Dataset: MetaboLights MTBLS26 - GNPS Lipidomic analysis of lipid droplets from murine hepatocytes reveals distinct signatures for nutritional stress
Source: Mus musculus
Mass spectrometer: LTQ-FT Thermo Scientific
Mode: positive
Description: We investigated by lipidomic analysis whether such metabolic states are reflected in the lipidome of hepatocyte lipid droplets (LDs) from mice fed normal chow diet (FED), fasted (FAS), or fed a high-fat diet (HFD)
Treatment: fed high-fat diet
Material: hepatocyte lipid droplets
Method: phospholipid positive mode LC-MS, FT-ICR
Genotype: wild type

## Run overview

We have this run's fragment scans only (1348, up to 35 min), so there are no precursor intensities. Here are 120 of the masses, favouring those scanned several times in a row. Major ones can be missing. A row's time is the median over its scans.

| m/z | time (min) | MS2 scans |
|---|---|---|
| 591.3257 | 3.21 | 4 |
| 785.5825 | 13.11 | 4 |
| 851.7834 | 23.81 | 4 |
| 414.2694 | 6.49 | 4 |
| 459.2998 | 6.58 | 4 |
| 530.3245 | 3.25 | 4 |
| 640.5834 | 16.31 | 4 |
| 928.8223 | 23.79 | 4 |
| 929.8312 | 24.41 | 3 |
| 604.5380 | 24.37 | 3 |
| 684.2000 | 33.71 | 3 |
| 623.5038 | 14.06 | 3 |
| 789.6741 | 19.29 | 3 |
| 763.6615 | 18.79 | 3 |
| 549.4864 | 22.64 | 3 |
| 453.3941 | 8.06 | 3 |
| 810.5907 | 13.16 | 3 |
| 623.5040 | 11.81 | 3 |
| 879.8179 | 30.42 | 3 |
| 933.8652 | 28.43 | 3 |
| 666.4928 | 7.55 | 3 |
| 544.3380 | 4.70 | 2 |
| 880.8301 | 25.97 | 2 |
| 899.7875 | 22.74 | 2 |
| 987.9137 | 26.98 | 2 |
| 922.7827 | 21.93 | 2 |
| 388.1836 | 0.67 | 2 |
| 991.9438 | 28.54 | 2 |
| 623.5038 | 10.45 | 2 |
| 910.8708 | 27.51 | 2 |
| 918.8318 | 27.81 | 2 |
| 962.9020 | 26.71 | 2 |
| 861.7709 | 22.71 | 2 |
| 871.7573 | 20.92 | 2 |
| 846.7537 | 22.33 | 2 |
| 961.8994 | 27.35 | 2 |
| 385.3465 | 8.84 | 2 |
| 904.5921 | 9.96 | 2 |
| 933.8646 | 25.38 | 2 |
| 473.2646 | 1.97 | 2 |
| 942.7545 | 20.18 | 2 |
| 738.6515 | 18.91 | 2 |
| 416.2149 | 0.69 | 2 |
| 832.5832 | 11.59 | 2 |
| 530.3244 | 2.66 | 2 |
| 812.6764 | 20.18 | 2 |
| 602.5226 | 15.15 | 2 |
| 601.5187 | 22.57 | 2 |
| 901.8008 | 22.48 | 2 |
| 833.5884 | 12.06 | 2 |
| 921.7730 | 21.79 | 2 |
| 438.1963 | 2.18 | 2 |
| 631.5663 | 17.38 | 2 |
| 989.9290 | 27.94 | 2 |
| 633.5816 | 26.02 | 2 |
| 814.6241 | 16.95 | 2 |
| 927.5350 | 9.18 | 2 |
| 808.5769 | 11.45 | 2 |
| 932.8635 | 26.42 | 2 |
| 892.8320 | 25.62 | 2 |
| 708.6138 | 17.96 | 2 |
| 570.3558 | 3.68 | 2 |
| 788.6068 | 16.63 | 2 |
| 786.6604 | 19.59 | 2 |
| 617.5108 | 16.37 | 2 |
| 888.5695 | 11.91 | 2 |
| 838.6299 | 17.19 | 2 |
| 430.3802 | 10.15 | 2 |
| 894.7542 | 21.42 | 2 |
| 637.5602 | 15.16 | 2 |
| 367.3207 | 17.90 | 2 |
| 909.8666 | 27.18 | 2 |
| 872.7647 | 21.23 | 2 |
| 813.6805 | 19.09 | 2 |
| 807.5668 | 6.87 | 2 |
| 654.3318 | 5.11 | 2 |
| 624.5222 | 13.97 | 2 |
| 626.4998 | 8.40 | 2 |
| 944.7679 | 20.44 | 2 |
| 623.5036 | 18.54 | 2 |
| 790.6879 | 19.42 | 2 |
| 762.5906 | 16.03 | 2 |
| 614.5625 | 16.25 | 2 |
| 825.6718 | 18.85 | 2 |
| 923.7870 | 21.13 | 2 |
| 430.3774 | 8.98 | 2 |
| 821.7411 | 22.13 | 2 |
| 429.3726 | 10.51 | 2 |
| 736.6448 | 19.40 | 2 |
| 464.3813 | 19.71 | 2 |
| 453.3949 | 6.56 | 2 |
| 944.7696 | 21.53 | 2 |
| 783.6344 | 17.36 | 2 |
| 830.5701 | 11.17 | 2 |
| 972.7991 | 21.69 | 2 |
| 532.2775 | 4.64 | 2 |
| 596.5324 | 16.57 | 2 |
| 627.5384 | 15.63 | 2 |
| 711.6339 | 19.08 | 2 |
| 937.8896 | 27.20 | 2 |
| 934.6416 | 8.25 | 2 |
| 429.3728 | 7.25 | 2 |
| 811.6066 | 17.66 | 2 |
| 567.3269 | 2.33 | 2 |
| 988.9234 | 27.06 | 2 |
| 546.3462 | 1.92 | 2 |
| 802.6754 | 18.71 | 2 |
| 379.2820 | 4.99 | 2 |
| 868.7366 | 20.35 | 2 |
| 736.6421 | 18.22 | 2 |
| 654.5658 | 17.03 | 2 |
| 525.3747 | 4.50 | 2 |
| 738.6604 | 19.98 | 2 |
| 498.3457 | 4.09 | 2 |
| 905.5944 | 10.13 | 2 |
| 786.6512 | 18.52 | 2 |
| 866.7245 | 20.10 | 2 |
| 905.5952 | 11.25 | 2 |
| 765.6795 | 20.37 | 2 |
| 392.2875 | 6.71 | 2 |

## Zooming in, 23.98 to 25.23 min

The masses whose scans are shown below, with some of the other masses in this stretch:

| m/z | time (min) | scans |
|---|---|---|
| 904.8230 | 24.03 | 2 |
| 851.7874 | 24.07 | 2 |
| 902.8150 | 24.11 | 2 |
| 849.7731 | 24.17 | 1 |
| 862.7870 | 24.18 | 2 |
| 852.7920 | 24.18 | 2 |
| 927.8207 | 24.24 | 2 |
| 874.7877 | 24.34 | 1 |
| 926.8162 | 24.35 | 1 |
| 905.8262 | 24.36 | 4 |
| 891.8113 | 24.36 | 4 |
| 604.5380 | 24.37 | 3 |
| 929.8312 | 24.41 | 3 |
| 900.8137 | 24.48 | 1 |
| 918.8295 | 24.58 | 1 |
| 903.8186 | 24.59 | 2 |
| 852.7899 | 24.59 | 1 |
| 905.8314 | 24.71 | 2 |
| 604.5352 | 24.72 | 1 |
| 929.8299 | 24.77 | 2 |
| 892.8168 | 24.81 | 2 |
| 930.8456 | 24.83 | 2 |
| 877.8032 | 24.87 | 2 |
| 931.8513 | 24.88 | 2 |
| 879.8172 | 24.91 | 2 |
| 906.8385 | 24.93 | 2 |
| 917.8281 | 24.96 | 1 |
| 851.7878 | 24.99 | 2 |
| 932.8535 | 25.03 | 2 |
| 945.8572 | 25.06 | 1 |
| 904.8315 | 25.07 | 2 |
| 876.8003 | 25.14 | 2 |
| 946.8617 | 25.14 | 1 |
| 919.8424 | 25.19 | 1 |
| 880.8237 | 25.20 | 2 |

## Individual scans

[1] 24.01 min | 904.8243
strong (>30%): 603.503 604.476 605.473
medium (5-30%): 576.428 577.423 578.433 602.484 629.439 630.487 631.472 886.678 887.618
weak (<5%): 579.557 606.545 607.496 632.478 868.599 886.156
Tentative composition C57H108NO6+. The selected precursor is its M+2 isotope peak.

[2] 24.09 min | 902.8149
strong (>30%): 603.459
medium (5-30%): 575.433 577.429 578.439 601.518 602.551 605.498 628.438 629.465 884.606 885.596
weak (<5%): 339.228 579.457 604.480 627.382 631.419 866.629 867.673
Tentative composition C57H108NO6+. Some main peaks are unassigned, so the spectrum may be mixed.

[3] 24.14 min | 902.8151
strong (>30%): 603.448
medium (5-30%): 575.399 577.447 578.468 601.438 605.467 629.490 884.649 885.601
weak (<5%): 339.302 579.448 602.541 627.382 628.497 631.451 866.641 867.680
Ion formula C57H108NO6+; adduct and structure open. Some main peaks are unassigned, so the spectrum may be mixed.

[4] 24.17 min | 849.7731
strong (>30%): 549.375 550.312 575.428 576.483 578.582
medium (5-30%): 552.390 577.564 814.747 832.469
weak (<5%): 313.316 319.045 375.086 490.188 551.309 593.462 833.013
Tentative composition C53H102NO6+. The selected precursor is its M+1 isotope peak.

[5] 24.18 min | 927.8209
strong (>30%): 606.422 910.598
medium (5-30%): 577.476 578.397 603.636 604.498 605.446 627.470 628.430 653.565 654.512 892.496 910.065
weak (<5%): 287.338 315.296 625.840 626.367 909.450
Tentative composition C59H108NO6+. The selected precursor is its M+1 isotope peak.

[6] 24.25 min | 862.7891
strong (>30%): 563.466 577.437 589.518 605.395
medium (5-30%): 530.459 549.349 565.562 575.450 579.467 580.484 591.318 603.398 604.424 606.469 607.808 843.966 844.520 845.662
Tentative composition C54H104NO6+.

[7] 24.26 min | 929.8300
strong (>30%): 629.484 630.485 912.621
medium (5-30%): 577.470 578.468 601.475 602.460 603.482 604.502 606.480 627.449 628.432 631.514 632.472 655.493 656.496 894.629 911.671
Tentative composition C58H109N2O6+. This ion alone may not settle the call. Some main peaks are unassigned, so the spectrum may be mixed.

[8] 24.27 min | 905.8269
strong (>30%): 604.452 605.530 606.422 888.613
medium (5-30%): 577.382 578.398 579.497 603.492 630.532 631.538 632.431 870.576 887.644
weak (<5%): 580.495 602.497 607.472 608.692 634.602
Tentative composition C56H109N2O6+. This ion alone may not settle the call. Some main peaks are unassigned, so the spectrum may be mixed.

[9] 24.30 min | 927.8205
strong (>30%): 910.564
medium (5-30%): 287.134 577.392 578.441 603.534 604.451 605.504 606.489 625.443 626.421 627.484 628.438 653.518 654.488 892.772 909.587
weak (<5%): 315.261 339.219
Tentative composition C59H108NO6+. The selected precursor is its M+1 isotope peak.

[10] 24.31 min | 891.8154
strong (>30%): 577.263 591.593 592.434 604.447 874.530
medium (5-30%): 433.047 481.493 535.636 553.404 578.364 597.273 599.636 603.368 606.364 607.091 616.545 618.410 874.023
Tentative composition C55H107N2O6+. This ion alone may not settle the call. Some main peaks are unassigned, so the spectrum may be mixed.

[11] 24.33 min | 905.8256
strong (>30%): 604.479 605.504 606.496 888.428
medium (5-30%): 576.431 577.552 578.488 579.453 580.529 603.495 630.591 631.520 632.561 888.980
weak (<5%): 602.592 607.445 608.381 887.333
Tentative composition C56H109N2O6+. This ion alone may not settle the call. Confidence 0.62.
Peaks:
577.552 = C38H73O3+
580.529 = C36H70NO4+
602.592 = C40H76NO2+
632.561 = C40H74NO4+

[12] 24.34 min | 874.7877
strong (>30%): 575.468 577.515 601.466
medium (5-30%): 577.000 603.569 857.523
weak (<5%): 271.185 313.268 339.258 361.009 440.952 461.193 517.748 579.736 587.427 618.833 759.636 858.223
Tentative composition C55H104NO6+. Confidence 0.79.
Peaks:
575.468 = C36H63O5+
577.515 = C37H69O4+
603.569 = C40H75O3+

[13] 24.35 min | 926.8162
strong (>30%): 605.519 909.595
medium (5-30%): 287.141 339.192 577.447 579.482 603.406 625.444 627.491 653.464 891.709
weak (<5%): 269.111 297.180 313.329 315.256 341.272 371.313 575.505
Tentative composition C59H108NO6+. Some main peaks are unassigned, so the spectrum may be mixed.

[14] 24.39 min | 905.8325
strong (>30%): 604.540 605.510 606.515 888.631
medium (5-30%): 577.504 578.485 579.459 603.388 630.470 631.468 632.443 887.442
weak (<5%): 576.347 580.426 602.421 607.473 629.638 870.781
Tentative composition C56H109N2O6+. This ion alone may not settle the call. Confidence 0.63.
Peaks:
579.459 = C35H63O6+
605.510 = C38H69O5+
606.515 = C37H68NO5+
629.638 = C42H81N2O+

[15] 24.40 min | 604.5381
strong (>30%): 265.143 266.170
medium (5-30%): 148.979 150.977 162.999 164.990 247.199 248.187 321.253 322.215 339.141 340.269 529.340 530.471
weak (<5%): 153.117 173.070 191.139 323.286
Tentative composition C39H71O4+. The selected precursor is its M+1 isotope peak.

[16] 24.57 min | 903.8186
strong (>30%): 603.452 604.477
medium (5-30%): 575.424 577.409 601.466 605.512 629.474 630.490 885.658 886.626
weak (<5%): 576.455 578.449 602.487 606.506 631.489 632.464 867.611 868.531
Tentative composition C57H108NO6+. The selected precursor is its M+1 isotope peak.

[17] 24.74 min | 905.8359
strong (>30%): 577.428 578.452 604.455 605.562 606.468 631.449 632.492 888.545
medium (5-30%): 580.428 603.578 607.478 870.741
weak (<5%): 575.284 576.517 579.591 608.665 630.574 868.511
Tentative composition C57H110NO6+. The selected precursor is its M+1 isotope peak.

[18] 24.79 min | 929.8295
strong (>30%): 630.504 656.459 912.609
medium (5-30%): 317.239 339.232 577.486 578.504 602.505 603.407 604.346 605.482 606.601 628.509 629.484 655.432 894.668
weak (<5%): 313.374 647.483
Tentative composition C59H110NO6+. The selected precursor is its M+1 isotope peak.

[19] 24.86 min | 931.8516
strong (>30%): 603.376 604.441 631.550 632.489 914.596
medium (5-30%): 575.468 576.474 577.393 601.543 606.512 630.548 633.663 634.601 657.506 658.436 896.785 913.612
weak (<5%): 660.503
Tentative composition C59H112NO6+. The selected precursor is its M+1 isotope peak.

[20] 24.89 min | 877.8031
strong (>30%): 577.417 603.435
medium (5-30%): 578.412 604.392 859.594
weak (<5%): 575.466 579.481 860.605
Tentative composition C55H106NO6+. The selected precursor is its M+1 isotope peak.

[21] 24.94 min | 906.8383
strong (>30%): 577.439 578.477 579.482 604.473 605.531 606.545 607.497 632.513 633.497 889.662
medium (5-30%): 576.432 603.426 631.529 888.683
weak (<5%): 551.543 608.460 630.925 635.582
Tentative composition C57H110NO6+. The selected precursor is its M+2 isotope peak.

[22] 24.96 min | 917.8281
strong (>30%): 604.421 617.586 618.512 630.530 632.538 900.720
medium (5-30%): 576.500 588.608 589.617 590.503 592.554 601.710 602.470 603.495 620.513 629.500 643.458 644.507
Tentative composition C58H110NO6+. The selected precursor is its M+1 isotope peak.

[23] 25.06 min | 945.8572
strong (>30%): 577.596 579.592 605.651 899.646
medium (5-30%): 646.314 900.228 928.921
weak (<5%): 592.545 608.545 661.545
Tentative composition C59H113N2O6+. This ion alone may not settle the call. Confidence 0.58.
Peaks:
577.596 = C39H77O2+
579.592 = C42H75+

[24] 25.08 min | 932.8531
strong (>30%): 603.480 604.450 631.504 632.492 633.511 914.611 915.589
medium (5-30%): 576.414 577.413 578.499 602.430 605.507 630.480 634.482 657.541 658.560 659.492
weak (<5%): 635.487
Tentative composition C59H112NO6+. The selected precursor is its M+2 isotope peak.

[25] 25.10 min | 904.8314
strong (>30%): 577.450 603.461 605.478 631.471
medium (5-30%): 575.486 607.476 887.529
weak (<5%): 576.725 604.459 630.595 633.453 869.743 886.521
Tentative composition C57H110NO6+. This scan alone may not settle the call. Some main peaks are unassigned, so the spectrum may be mixed.

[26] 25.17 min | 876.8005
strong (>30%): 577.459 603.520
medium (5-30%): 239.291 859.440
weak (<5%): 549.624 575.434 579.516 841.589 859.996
Tentative composition C55H106NO6+. This scan alone may not settle the call. Some main peaks are unassigned, so the spectrum may be mixed.

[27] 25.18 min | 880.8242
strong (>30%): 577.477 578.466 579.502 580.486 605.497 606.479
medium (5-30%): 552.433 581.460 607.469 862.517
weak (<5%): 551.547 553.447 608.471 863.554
Tentative composition C55H108NO6+. The selected precursor is its M+2 isotope peak.

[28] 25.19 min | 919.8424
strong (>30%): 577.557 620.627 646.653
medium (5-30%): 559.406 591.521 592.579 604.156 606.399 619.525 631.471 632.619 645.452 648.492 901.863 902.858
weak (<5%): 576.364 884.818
Tentative composition C57H111N2O6+. This ion alone may not settle the call. Confidence 0.58.
Peaks:
577.557 = C38H73O3+
619.525 = C39H71O5+
646.653 = C43H84NO2+

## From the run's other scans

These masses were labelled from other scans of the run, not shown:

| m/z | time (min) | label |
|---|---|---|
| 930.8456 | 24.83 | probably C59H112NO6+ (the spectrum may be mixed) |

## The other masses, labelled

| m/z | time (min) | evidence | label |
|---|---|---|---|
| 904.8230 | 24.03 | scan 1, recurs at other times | perhaps an isotope peak of C57H108NO6+ (perhaps background, or a peak's tail) |
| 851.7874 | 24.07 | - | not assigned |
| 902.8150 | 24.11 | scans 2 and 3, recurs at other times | tentatively C57H108NO6+ (the spectrum may be mixed) (perhaps background, or a peak's tail) |
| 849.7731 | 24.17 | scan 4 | perhaps an isotope peak of C53H102NO6+ |
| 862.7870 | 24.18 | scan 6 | tentatively C54H104NO6+ |
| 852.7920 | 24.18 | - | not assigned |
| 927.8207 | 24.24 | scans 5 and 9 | perhaps an isotope peak of C59H108NO6+ |
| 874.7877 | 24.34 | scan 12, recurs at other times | tentatively C55H104NO6+ (perhaps background, or a peak's tail) |
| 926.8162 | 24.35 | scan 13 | tentatively C59H108NO6+ (the spectrum may be mixed) |
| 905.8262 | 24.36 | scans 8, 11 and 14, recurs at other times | tentatively C56H109N2O6+ (the spectrum may be mixed) (perhaps background, or a peak's tail) |
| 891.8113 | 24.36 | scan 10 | tentatively C55H107N2O6+ (the spectrum may be mixed) |
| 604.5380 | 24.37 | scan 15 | perhaps an isotope peak of C39H71O4+ |
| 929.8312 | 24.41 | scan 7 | tentatively C58H109N2O6+ (the spectrum may be mixed) |
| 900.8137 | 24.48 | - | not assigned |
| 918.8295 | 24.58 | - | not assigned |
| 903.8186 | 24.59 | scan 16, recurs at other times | perhaps an isotope peak of C57H108NO6+ (perhaps background, or a peak's tail) |
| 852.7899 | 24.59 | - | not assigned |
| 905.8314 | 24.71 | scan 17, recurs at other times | perhaps an isotope peak of C57H110NO6+ (perhaps background, or a peak's tail) |
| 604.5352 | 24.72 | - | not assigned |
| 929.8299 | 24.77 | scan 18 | perhaps an isotope peak of C59H110NO6+ |
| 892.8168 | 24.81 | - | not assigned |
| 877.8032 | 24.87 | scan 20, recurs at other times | perhaps an isotope peak of C55H106NO6+ (perhaps background, or a peak's tail) |
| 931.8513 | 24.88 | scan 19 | perhaps an isotope peak of C59H112NO6+ |
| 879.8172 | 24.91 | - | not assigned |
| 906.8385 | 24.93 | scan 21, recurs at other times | perhaps an isotope peak of C57H110NO6+ (perhaps background, or a peak's tail) |
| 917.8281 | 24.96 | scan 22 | perhaps an isotope peak of C58H110NO6+ |
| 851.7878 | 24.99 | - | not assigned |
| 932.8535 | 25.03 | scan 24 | perhaps an isotope peak of C59H112NO6+ |
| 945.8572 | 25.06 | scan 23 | tentatively C59H113N2O6+ |
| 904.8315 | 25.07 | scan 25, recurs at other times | tentatively C57H110NO6+ (the spectrum may be mixed) (perhaps background, or a peak's tail) |
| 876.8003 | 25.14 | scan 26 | tentatively C55H106NO6+ (the spectrum may be mixed) |
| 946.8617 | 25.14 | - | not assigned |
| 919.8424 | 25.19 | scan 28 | tentatively C57H111N2O6+ |
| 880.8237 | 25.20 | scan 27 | perhaps an isotope peak of C55H108NO6+ |